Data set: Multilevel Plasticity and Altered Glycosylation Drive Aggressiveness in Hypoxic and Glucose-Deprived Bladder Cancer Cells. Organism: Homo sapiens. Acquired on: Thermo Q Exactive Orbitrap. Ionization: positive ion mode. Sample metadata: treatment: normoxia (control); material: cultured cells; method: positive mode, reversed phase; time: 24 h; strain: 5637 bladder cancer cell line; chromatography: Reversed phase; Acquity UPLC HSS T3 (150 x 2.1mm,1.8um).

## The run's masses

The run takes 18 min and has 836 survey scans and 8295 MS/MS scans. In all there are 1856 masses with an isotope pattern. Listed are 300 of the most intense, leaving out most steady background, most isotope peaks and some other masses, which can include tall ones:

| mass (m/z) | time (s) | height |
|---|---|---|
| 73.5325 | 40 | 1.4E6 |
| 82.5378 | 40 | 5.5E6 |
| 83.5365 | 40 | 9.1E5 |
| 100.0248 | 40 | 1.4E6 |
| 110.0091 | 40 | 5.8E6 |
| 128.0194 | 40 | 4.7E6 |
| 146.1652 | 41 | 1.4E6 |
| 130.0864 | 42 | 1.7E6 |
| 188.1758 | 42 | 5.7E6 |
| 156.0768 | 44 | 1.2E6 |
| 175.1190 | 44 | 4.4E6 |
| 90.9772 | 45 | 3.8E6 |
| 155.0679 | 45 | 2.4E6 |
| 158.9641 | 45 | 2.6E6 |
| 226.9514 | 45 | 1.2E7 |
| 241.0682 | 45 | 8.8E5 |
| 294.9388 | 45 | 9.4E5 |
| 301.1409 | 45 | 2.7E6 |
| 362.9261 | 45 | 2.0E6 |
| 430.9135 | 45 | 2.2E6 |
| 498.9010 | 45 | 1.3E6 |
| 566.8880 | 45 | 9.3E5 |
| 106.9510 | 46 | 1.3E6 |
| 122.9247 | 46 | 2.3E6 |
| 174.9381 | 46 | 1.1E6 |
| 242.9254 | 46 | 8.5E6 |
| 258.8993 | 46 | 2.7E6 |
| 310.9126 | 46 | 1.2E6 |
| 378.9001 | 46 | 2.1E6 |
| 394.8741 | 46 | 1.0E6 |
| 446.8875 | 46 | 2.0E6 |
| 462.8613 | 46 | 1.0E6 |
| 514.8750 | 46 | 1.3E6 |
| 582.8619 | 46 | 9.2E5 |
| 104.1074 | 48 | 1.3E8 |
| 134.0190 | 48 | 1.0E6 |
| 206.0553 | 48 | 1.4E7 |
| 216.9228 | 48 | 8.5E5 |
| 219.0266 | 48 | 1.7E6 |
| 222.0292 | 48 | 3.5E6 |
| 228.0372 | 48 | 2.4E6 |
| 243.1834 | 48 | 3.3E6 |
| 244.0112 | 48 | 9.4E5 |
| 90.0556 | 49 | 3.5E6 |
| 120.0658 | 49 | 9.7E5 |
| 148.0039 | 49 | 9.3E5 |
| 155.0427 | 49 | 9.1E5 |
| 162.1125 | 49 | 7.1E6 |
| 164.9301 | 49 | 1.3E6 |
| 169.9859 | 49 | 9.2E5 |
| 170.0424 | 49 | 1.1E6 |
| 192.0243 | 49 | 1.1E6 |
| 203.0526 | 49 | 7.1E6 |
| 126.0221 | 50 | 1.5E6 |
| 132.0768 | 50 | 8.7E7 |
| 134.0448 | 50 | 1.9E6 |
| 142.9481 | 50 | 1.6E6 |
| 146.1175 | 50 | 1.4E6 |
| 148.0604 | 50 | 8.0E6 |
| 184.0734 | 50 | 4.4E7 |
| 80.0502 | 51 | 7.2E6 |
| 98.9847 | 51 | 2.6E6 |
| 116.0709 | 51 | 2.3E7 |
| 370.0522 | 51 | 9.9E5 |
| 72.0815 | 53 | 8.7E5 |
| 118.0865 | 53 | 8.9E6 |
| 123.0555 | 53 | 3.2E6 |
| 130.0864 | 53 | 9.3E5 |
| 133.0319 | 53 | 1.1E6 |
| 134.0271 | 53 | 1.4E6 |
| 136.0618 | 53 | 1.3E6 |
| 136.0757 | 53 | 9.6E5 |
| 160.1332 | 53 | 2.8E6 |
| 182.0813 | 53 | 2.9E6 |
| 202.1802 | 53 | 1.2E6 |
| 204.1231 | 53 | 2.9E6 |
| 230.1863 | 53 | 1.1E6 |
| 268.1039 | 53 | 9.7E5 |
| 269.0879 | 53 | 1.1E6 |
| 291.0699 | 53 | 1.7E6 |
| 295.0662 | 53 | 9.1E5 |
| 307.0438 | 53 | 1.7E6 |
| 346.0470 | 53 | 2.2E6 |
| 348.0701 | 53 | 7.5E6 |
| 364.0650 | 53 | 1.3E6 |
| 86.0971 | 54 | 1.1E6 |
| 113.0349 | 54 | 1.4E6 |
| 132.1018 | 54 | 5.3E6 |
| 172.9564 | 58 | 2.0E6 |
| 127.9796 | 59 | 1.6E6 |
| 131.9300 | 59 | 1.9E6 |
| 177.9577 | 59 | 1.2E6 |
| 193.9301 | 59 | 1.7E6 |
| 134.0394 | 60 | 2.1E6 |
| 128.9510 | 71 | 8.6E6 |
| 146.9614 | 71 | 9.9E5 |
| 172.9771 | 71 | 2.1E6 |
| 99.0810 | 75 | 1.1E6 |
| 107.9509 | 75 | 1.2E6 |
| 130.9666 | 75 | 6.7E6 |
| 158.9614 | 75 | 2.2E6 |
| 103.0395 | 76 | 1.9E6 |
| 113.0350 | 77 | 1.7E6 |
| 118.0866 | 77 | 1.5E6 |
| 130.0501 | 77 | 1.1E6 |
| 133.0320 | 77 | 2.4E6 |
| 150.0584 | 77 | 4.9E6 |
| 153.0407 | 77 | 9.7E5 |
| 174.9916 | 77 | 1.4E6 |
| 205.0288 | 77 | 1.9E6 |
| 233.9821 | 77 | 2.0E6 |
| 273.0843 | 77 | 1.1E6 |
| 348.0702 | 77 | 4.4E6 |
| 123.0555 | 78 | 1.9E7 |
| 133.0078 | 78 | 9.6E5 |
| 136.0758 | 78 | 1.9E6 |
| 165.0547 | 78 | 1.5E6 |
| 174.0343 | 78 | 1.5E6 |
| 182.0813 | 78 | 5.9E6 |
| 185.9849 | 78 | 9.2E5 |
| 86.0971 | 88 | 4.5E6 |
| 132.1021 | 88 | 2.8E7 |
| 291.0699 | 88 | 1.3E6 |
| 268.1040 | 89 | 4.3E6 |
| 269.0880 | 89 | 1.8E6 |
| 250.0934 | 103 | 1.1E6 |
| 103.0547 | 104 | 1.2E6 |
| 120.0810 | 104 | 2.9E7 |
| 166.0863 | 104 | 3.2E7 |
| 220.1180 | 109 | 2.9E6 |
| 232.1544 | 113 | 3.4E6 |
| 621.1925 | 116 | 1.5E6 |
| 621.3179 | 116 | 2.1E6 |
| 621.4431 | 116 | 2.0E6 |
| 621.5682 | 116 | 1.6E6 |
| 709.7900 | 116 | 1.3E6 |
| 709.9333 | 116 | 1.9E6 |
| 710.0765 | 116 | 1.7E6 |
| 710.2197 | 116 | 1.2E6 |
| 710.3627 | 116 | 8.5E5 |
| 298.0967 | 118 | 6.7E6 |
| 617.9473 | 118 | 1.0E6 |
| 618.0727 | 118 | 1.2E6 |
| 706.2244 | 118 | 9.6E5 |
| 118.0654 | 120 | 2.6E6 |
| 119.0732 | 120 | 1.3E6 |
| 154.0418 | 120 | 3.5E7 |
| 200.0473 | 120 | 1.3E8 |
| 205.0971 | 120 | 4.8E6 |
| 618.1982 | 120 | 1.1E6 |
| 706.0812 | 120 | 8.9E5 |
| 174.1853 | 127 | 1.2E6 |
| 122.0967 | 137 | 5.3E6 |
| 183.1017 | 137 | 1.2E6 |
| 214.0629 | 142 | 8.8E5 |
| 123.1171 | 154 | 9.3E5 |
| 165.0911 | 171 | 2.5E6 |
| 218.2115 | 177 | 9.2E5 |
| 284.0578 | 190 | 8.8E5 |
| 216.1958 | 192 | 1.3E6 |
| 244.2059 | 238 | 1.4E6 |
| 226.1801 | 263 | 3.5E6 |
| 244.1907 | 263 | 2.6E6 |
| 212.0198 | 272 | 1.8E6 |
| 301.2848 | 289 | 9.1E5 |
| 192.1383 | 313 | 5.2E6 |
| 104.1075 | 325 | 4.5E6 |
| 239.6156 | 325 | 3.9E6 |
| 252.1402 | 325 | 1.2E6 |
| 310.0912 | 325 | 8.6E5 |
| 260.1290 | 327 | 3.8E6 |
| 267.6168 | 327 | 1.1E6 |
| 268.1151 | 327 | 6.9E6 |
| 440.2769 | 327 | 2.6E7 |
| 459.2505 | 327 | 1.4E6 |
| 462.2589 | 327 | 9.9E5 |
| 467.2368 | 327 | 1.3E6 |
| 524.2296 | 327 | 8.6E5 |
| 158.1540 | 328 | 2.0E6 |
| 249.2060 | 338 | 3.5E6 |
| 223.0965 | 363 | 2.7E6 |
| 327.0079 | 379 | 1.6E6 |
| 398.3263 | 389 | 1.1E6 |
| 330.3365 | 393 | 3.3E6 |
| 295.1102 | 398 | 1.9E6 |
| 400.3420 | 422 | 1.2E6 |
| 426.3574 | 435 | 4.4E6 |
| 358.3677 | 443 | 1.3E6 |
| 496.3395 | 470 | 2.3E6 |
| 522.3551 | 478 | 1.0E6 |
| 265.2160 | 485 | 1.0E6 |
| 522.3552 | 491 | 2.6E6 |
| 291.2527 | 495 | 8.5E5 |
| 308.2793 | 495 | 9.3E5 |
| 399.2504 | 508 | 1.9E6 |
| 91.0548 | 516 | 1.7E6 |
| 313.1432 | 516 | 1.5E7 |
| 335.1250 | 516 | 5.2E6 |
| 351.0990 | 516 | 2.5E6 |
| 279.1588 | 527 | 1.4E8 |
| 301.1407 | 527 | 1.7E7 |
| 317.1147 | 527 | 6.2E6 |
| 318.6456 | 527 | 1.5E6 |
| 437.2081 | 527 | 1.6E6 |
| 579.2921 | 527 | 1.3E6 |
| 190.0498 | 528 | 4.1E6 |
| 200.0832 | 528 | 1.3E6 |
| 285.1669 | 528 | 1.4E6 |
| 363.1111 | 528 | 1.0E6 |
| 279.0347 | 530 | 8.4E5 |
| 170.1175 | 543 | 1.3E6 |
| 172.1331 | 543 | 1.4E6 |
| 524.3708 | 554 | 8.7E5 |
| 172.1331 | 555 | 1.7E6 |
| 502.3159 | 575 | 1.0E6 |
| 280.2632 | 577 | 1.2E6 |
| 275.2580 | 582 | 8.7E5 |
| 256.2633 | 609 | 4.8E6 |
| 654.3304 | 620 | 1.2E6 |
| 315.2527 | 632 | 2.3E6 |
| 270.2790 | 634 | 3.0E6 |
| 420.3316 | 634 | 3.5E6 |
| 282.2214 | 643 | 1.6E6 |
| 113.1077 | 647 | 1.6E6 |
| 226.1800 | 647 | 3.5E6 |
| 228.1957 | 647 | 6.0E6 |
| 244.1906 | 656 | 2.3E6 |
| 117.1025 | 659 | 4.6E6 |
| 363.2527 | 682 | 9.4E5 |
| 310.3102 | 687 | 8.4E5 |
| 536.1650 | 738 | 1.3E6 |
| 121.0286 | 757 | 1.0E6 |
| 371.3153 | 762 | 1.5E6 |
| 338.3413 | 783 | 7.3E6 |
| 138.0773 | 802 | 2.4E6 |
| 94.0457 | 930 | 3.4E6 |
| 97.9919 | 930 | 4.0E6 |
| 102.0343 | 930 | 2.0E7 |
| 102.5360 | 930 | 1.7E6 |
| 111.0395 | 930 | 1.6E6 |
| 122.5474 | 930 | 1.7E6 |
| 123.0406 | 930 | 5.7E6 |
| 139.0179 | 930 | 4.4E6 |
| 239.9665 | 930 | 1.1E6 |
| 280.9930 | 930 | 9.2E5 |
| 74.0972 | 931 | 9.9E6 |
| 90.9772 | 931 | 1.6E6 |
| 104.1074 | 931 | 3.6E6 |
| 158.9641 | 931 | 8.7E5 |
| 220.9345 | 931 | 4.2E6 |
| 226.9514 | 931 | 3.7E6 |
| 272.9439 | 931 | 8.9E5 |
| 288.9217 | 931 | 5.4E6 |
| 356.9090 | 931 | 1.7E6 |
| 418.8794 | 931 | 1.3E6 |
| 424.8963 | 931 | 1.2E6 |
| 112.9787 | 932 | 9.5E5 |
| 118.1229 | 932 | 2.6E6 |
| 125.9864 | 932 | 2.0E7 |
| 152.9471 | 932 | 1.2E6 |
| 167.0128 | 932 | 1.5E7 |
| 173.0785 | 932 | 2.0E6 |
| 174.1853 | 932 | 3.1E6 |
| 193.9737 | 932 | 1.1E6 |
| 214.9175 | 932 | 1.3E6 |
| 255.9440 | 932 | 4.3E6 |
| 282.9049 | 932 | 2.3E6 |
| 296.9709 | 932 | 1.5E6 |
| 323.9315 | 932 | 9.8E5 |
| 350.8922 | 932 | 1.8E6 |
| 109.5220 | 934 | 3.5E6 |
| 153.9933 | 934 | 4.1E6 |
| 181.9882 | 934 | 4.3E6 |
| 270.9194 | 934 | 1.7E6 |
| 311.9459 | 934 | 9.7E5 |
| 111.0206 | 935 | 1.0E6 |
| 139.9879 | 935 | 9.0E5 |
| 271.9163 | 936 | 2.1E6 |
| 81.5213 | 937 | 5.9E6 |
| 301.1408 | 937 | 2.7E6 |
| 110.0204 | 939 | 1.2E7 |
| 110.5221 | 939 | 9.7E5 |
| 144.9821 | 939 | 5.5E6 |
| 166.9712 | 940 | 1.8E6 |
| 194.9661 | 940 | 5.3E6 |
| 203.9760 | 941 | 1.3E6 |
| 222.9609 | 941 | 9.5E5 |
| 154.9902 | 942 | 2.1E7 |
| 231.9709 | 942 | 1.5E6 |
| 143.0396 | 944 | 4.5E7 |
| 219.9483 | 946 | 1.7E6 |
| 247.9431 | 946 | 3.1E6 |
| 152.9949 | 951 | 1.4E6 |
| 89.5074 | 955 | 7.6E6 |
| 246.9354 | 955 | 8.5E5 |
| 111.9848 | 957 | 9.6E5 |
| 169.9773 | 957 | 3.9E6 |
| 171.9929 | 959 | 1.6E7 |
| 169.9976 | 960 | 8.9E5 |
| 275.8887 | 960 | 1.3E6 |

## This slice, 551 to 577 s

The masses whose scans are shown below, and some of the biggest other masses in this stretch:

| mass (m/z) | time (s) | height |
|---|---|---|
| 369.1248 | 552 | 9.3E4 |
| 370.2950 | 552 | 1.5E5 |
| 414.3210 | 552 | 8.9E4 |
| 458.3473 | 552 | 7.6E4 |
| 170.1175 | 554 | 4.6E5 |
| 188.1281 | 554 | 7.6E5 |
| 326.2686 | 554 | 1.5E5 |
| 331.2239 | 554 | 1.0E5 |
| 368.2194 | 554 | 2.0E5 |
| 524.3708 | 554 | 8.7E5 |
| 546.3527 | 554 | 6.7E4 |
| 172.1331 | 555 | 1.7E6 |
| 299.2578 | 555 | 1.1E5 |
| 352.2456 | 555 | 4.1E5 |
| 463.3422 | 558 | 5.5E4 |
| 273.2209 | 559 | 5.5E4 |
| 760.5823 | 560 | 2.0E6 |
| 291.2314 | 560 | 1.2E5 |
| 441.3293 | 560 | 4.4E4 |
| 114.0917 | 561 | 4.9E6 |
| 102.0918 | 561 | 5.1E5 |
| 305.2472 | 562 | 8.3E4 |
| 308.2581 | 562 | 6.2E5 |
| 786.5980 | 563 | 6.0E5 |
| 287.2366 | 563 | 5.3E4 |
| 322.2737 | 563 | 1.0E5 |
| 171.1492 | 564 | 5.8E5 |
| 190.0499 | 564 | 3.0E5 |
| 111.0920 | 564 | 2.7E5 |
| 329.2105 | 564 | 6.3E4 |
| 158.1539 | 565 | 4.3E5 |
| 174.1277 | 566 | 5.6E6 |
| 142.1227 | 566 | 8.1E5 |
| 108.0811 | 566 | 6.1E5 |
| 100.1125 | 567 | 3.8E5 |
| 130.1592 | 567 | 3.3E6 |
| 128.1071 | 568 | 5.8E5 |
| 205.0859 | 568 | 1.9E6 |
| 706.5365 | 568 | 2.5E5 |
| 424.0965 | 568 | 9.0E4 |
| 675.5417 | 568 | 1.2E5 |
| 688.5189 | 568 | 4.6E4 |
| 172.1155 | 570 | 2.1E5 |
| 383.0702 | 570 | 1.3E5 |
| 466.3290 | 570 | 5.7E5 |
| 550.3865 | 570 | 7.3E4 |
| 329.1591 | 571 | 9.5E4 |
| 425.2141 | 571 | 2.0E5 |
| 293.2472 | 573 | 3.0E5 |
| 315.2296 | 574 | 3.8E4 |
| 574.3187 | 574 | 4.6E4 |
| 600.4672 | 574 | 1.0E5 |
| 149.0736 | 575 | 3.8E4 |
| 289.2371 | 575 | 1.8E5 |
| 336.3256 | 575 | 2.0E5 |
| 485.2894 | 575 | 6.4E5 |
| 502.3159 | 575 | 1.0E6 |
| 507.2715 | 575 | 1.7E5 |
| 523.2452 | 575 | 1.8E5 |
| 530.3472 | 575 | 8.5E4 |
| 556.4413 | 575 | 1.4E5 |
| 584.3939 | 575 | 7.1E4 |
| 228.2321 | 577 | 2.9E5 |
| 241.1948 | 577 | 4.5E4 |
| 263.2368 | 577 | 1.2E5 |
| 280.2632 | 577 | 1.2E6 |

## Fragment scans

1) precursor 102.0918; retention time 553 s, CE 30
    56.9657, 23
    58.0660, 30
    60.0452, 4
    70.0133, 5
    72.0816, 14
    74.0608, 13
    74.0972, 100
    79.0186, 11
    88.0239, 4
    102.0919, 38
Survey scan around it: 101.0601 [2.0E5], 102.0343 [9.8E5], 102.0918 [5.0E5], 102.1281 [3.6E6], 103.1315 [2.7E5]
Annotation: Best ion formula, uncertain: C5H12NO+. (p = 0.83) The spectrum may be mixed.
Peak formulas, by exact mass: 102.0919 = C5H12NO+ precursor; 74.0972 = C4H12N+ (loss of CO); 74.0608 = C3H8NO+ (loss of C2H4); 72.0816 = C4H10N+ (loss of CH2O); 60.0452 = C2H6NO+ (loss of C3H6); 58.0660 = C3H8N+ (loss of C2H4O)

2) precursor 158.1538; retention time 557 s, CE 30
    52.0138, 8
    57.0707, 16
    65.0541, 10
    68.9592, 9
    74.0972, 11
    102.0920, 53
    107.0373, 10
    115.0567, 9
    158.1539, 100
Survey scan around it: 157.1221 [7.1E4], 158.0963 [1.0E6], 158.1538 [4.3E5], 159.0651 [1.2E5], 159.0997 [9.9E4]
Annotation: Ion formula C9H20NO+; adduct and structure open. (p = 0.93).
Peak formulas, by exact mass: 158.1539 = C9H20NO+ precursor; 102.0920 = C5H12NO+ (loss of C4H8); 74.0972 = C4H12N+ (loss of C5H8O); 57.0707 = C4H9+
Candidates for C9H19NO [M+H]+, with the chance of each: 0.11 N,N-dibutylformamide, CCCCN(C=O)CCCC; 0.89 other

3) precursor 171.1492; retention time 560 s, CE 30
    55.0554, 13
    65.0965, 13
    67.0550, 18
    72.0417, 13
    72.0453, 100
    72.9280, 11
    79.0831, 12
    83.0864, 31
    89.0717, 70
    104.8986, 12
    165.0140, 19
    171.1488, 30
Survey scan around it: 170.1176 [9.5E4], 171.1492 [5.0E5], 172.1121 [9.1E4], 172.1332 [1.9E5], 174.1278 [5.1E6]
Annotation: Ion formula C9H19N2O+; adduct and structure open. (p = 0.95).
Peak formulas, by exact mass: 171.1488 = C9H19N2O+ precursor; 89.0717 = C3H9N2O+ (loss of C6H10); 83.0864 = C6H11+ (loss of C3H8N2O); 72.0453 = C3H6NO+ (loss of C6H13N); 67.0550 = C5H7+; 55.0554 = C4H7+

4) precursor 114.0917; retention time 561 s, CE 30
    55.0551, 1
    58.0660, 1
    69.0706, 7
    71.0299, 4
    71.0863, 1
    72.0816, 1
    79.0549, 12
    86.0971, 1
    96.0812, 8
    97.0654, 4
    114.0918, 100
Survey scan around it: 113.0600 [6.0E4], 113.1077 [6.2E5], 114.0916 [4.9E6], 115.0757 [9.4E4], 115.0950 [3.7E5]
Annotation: Ion formula C6H12NO+; adduct and structure open. (p = 1.00).
Peak formulas, by exact mass: 114.0918 = C6H12NO+ precursor; 97.0654 = C6H9O+ (loss of NH3); 96.0812 = C6H10N+ (loss of H2O); 86.0971 = C5H12N+ (loss of CO); 79.0549 = C6H7+ (loss of H2O + NH3); 72.0816 = C4H10N+ (loss of C2H2O); 71.0863 = C5H11+ (loss of HNCO); 69.0706 = C5H9+ (loss of CH3NO); 58.0660 = C3H8N+ (loss of C3H4O); 55.0551 = C4H7+ (loss of C2H5NO)

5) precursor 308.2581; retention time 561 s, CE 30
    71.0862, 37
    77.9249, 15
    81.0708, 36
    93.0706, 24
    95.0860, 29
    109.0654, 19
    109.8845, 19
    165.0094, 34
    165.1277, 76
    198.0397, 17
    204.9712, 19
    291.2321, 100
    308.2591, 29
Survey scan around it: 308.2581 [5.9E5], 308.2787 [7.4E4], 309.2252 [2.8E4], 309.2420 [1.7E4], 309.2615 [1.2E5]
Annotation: Ion formula C19H34NO2+; adduct and structure open. (p = 0.99).
Peak formulas, by exact mass: 308.2591 = C19H34NO2+ precursor; 291.2321 = C19H31O2+ (loss of NH3); 165.1277 = C11H17O+; 109.0654 = C7H9O+; 95.0860 = C7H11+; 93.0706 = C7H9+; 81.0708 = C6H9+; 71.0862 = C5H11+

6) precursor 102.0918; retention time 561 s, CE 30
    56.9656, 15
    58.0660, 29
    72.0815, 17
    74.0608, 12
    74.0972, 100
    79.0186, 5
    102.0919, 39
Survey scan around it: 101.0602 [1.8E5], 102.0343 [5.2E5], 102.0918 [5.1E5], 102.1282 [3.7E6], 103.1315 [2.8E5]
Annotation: Ion formula C5H12NO+; adduct and structure open. (p = 0.94).
Peak formulas, by exact mass: 102.0919 = C5H12NO+ precursor; 74.0972 = C4H12N+ (loss of CO); 74.0608 = C3H8NO+ (loss of C2H4); 72.0815 = C4H10N+ (loss of CH2O); 58.0660 = C3H8N+ (loss of C2H4O)

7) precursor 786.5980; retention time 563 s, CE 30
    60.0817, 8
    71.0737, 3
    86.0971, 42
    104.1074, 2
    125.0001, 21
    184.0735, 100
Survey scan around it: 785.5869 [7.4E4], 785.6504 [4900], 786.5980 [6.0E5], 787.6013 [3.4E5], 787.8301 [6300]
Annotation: phosphatidylcholine; PC 36:2; C44H84NO8P; [M+H]+.
Peak formulas, by exact mass: 184.0735 = C5H15NO4P+; 125.0001 = C2H6O4P+; 86.0971 = C5H12N+; 60.0817 = C3H10N+

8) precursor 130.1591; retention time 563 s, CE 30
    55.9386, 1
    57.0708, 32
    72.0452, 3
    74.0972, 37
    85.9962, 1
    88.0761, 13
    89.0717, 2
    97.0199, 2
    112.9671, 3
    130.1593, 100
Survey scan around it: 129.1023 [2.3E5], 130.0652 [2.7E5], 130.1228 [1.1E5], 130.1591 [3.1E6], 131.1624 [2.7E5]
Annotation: Ion formula C8H20N+; adduct and structure open. (p = 0.99). Class: Organonitrogen compounds.
Peak formulas, by exact mass: 130.1593 = C8H20N+ precursor; 74.0972 = C4H12N+ (loss of C4H8); 57.0708 = C4H9+ (loss of C4H11N)

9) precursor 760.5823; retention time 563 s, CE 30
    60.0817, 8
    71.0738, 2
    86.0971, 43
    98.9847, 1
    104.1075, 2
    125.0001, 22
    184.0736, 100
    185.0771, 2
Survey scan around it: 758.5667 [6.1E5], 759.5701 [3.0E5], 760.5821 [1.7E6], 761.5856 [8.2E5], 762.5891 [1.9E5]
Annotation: Lipid: PC 34:1 (C42H82NO8P, [M+H]+).
Peak formulas, by exact mass: 184.0736 = C5H15NO4P+; 125.0001 = C2H6O4P+; 86.0971 = C5H12N+; 60.0817 = C3H10N+

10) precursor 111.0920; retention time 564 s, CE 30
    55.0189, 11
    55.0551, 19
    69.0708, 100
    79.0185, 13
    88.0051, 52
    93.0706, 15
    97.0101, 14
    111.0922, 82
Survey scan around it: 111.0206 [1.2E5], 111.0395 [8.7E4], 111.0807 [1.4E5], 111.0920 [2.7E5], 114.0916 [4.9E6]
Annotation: Best ion formula, uncertain: C6H11N2+. (p = 0.59) The spectrum may be mixed.
Peak formulas, by exact mass: 111.0922 = C6H11N2+ precursor; 69.0708 = C5H9+ (loss of CH2N2); 55.0551 = C4H7+ (loss of C2H4N2)

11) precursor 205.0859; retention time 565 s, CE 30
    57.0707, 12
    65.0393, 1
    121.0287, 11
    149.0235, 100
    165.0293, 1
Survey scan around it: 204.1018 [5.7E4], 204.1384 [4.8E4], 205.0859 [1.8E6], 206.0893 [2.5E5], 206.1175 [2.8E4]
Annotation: Ion formula C12H13O3+; adduct and structure open. (p = 1.00).
Peak formulas, by exact mass: 149.0235 = C8H5O3+ (loss of C4H8); 121.0287 = C7H5O2+ (loss of C5H8O); 57.0707 = C4H9+

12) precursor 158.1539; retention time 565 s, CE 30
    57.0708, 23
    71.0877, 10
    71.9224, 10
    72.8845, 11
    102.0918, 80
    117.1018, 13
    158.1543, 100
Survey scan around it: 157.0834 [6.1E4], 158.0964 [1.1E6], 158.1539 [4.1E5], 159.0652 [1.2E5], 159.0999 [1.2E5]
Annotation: C9H20NO+; most likely C9H19NO as [M+H]+. No structure assigned. (p = 0.92).
Peak formulas, by exact mass: 158.1543 = C9H20NO+ precursor; 102.0918 = C5H12NO+ (loss of C4H8); 57.0708 = C4H9+

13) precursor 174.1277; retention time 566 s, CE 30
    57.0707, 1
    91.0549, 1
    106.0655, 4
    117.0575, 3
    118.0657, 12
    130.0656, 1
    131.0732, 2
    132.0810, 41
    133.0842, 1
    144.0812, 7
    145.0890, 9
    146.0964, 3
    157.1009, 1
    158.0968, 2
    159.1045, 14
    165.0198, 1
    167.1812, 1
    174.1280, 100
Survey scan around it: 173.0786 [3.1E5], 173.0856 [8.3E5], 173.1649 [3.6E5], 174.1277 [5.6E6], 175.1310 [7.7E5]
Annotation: Level 2: 2,2,4-Trimethyl-1,2-dihydroquinoline | C12H15N | [M+H]+ | CC1=CC(C)(C)Nc2ccccc21. Belongs to Organoheterocyclic compounds / Quinolines and derivatives.
Peak formulas, by exact mass: 174.1280 = C12H16N+ precursor; 159.1045 = C11H13N+•; 158.0968 = C11H12N+ (loss of CH4); 145.0890 = C10H11N+•; 144.0812 = C10H10N+ (loss of C2H6); 132.0810 = C9H10N+ (loss of C3H6); 118.0657 = C8H8N+ (loss of C4H8)

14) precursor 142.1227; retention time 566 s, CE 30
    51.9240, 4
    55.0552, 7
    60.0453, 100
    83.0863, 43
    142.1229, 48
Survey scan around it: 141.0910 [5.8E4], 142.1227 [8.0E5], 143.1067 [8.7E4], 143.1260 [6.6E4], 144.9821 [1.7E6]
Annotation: C8H16NO+; most likely C8H15NO as [M+H]+. No structure assigned. (p = 0.91).
Peak formulas, by exact mass: 142.1229 = C8H16NO+ precursor; 83.0863 = C6H11+ (loss of C2H5NO); 60.0453 = C2H6NO+ (loss of C6H10); 55.0552 = C4H7+ (loss of C4H9NO)
Candidates for C8H15NO [M+H]+, with the chance of each: 0.47 N-Cyclohexylacetamide, CC(=O)NC1CCCCC1; 0.53 other

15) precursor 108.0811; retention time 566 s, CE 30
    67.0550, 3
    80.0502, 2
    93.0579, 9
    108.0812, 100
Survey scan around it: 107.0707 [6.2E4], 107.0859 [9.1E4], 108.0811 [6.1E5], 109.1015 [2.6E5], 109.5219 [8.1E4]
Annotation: Ion formula C7H10N+; adduct and structure open. (p = 0.91).
Peak formulas, by exact mass: 108.0812 = C7H10N+ precursor; 93.0579 = C6H7N+•; 80.0502 = C5H6N+ (loss of C2H4); 67.0550 = C5H7+ (loss of C2H3N)

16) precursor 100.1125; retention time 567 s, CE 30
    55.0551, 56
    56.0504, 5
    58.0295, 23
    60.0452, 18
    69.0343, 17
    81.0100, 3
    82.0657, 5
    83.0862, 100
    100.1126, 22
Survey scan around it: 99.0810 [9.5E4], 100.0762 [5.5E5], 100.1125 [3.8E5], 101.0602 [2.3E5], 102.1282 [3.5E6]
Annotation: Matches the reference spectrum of Cyclohexylamine. Formula C6H13N, ion [M+H]+, structure NC1CCCCC1. Compound class: Organonitrogen compounds.
Peak formulas, by exact mass: 100.1126 = C6H14N+ precursor; 83.0862 = C6H11+ (loss of NH3); 55.0551 = C4H7+ (loss of C2H7N)

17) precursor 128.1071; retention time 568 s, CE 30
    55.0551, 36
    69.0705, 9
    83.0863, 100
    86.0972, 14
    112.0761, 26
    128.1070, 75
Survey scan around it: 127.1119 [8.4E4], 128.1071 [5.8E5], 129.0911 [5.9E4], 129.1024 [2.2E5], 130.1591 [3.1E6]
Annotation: Ion formula C7H14NO+; adduct and structure open. (p = 1.00).
Peak formulas, by exact mass: 128.1070 = C7H14NO+ precursor; 112.0761 = C6H10NO+ (loss of CH4); 86.0972 = C5H12N+ (loss of C2H2O); 83.0863 = C6H11+ (loss of CH3NO); 69.0705 = C5H9+ (loss of C2H5NO); 55.0551 = C4H7+ (loss of C3H7NO)

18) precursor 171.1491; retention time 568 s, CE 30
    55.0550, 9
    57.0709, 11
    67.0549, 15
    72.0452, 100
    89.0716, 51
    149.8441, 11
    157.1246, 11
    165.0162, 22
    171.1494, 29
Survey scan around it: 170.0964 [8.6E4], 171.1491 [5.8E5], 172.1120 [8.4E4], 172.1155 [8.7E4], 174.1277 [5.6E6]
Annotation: C9H19N2O+; most likely C9H18N2O as [M+H]+. No structure assigned. (p = 0.95).
Peak formulas, by exact mass: 171.1494 = C9H19N2O+ precursor; 89.0716 = C3H9N2O+ (loss of C6H10); 72.0452 = C3H6NO+ (loss of C6H13N); 67.0549 = C5H7+; 57.0709 = C4H9+; 55.0550 = C4H7+
Candidates for C9H18N2O [M+H]+, with the chance of each: 0.28 3-Cyclohexyl-1,1-dimethylurea, CN(C)C(=O)NC1CCCCC1; 0.04 N,N,4,4,6-pentamethyl-5,6-dihydro-1,3-oxazin-2-amine, CC1CC(C)(C)N=C(N(C)C)O1; 0.68 other

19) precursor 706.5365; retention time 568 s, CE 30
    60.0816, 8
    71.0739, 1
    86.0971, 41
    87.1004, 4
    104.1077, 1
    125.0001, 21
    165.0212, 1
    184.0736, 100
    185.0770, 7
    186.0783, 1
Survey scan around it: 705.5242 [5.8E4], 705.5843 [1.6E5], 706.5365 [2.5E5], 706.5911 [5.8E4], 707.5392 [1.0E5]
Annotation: Fragments are those of a phosphatidylcholine. Mass fits PC 30:0, C38H76NO8P, as [M+H]+.
Peak formulas, by exact mass: 184.0736 = C5H15NO4P+; 125.0001 = C2H6O4P+; 86.0971 = C5H12N+; 60.0816 = C3H10N+

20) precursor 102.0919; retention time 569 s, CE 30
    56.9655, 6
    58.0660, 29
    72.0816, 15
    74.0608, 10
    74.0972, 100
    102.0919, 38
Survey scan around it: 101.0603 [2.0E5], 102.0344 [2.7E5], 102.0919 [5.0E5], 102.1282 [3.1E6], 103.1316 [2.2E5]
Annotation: Ion formula C5H12NO+; adduct and structure open. Possibly formed in the source. (p = 0.94).
Peak formulas, by exact mass: 102.0919 = C5H12NO+ precursor; 74.0972 = C4H12N+ (loss of CO); 74.0608 = C3H8NO+ (loss of C2H4); 72.0816 = C4H10N+ (loss of CH2O); 58.0660 = C3H8N+ (loss of C2H4O)

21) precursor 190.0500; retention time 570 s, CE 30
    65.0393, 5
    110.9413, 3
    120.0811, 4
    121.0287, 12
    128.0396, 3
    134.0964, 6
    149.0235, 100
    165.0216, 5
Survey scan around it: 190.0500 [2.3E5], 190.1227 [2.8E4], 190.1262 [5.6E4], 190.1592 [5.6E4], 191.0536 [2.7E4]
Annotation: Ion formula C10H8NO3+; adduct and structure open. (p = 0.99).
Peak formulas, by exact mass: 149.0235 = C8H5O3+ (loss of C2H3N); 121.0287 = C7H5O2+ (loss of C3H3NO); 65.0393 = C5H5+

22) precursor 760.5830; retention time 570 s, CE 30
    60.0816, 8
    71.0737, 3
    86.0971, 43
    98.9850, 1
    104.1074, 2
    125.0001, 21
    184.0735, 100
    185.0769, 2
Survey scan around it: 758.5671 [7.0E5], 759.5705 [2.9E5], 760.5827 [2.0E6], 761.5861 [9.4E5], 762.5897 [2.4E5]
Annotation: [M+H]+ of PC 34:1, C42H82NO8P (rule-based lipid annotation). Only the total of carbons and double bonds is known.
Peak formulas, by exact mass: 184.0735 = C5H15NO4P+; 125.0001 = C2H6O4P+; 86.0971 = C5H12N+; 60.0816 = C3H10N+

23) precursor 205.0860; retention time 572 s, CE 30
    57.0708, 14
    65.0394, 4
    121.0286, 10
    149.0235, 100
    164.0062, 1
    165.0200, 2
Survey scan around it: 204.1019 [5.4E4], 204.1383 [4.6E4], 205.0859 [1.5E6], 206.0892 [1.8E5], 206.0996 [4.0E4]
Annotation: Ion formula C12H13O3+; adduct and structure open. (p = 1.00). Class: Benzene and substituted derivatives.
Peak formulas, by exact mass: 149.0235 = C8H5O3+ (loss of C4H8); 121.0286 = C7H5O2+ (loss of C5H8O); 65.0394 = C5H5+; 57.0708 = C4H9+

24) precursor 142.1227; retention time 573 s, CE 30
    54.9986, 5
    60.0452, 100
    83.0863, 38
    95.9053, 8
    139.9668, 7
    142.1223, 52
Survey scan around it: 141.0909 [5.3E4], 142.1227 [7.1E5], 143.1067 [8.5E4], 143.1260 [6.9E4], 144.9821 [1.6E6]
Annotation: Ion formula C8H16NO+; adduct and structure open. (p = 0.98).
Peak formulas, by exact mass: 142.1223 = C8H16NO+ precursor; 83.0863 = C6H11+ (loss of C2H5NO); 60.0452 = C2H6NO+ (loss of C6H10)
Candidates for C8H15NO [M+H]+, with the chance of each: 0.47 N-Cyclohexylacetamide, CC(=O)NC1CCCCC1; 0.53 other

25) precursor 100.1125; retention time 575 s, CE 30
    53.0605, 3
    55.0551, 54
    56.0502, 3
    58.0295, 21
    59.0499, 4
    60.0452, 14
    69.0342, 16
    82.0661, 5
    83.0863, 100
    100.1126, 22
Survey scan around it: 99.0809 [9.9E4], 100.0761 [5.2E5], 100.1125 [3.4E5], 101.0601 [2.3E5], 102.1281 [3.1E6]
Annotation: [M+H]+, C6H13N, NC1CCCCC1, Cyclohexylamine [level 2]. Class: Organic nitrogen compounds > Organonitrogen compounds.
Peak formulas, by exact mass: 100.1126 = C6H14N+ precursor; 83.0863 = C6H11+ (loss of NH3); 55.0551 = C4H7+ (loss of C2H7N)

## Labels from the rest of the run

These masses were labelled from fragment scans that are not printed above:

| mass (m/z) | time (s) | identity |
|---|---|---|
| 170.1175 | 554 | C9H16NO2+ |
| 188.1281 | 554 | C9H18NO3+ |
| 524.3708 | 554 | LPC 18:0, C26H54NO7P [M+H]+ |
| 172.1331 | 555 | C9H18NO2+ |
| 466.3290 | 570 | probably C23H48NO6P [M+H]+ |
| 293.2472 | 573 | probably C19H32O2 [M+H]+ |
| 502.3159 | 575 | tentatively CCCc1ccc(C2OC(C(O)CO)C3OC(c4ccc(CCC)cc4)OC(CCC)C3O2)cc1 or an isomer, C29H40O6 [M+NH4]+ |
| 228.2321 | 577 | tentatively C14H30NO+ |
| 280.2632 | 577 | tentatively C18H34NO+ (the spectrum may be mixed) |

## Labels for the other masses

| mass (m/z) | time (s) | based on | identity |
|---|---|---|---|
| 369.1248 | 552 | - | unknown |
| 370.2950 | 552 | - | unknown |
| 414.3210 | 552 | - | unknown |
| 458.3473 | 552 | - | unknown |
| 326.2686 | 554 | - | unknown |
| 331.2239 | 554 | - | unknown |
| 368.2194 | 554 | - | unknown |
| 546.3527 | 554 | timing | probably [M+Na]+ of the molecule that gives 524.3708 (LPC 18:0) |
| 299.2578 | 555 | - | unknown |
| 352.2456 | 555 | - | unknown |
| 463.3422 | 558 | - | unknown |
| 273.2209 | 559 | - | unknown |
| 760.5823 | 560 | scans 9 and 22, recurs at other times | PC 34:1, C42H82NO8P [M+H]+ (perhaps background, or a peak's tail) |
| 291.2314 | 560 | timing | probably an in-source fragment of the molecule that gives 308.2581 (C19H34NO2+) |
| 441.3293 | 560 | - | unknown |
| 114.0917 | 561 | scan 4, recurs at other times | C6H12NO+ (perhaps background, or a peak's tail) |
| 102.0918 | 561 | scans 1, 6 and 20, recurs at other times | tentatively C5H12NO+ (the spectrum may be mixed) (perhaps background, or a peak's tail) |
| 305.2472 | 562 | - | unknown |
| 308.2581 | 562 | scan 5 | C19H34NO2+ |
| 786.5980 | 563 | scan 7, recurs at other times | PC 36:2, C44H84NO8P [M+H]+ (perhaps background, or a peak's tail) |
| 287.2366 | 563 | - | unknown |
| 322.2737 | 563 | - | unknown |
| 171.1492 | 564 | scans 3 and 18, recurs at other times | probably C9H18N2O [M+H]+ (perhaps background, or a peak's tail) |
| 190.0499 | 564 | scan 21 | C10H8NO3+ |
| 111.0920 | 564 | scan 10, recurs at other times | tentatively C6H11N2+ (the spectrum may be mixed) (perhaps background, or a peak's tail) |
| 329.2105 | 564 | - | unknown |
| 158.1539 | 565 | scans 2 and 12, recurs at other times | probably C9H19NO [M+H]+ (perhaps background, or a peak's tail) |
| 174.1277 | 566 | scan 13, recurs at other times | putatively 2,2,4-Trimethyl-1,2-dihydroquinoline, C12H15N [M+H]+, usually a lab contaminant (perhaps background, or a peak's tail) |
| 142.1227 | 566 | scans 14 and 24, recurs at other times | probably C8H15NO [M+H]+ (perhaps background, or a peak's tail) |
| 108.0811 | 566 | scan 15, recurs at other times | C7H10N+ (perhaps background, or a peak's tail) |
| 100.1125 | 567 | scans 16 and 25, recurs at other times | putatively Cyclohexylamine, C6H13N [M+H]+, usually a lab contaminant (perhaps background, or a peak's tail) |
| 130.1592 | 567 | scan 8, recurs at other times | C8H20N+ (perhaps background, or a peak's tail) |
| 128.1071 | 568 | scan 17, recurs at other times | C7H14NO+ (perhaps background, or a peak's tail) |
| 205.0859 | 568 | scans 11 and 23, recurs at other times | C12H13O3+ (perhaps background, or a peak's tail) |
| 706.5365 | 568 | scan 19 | PC 30:0, C38H76NO8P [M+H]+ |
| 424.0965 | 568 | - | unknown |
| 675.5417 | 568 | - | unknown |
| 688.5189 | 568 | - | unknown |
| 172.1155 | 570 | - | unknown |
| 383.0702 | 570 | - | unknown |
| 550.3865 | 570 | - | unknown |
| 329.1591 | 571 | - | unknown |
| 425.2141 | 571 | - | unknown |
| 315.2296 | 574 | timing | probably [M+Na]+ of the molecule that gives 293.2472 (C19H32O2) |
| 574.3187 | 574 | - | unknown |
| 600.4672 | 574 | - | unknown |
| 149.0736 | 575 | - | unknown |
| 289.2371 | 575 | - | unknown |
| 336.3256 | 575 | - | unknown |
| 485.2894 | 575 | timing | probably [M+H]+ of the molecule that gives 502.3159 (C29H40O6) |
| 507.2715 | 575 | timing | probably [M+Na]+ of the molecule that gives 502.3159 (C29H40O6) |
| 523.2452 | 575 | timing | probably [M+K]+ of the molecule that gives 502.3159 (C29H40O6) |
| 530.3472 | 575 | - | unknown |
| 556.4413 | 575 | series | probably a PEG-type polymer or detergent, one of a series with steps of C2H4O |
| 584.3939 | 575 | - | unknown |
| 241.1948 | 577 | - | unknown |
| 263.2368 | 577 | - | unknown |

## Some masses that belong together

- At 554 s, 2 masses probably come from one molecule, LPC 18:0 (C26H54NO7P): 524.3708 [M+H]+ and 546.3527 [M+Na]+.
- At 573 s, 2 masses probably come from one molecule, C19H32O2: 293.2472 [M+H]+ and 315.2296 [M+Na]+.
- At 575 s, 4 masses probably come from one molecule, tentatively CCCc1ccc(C2OC(C(O)CO)C3OC(c4ccc(CCC)cc4)OC(CCC)C3O2)cc1 or an isomer (C29H40O6): 502.3159 [M+NH4]+, 485.2894 [M+H]+, 507.2715 [M+Na]+ and 523.2452 [M+K]+.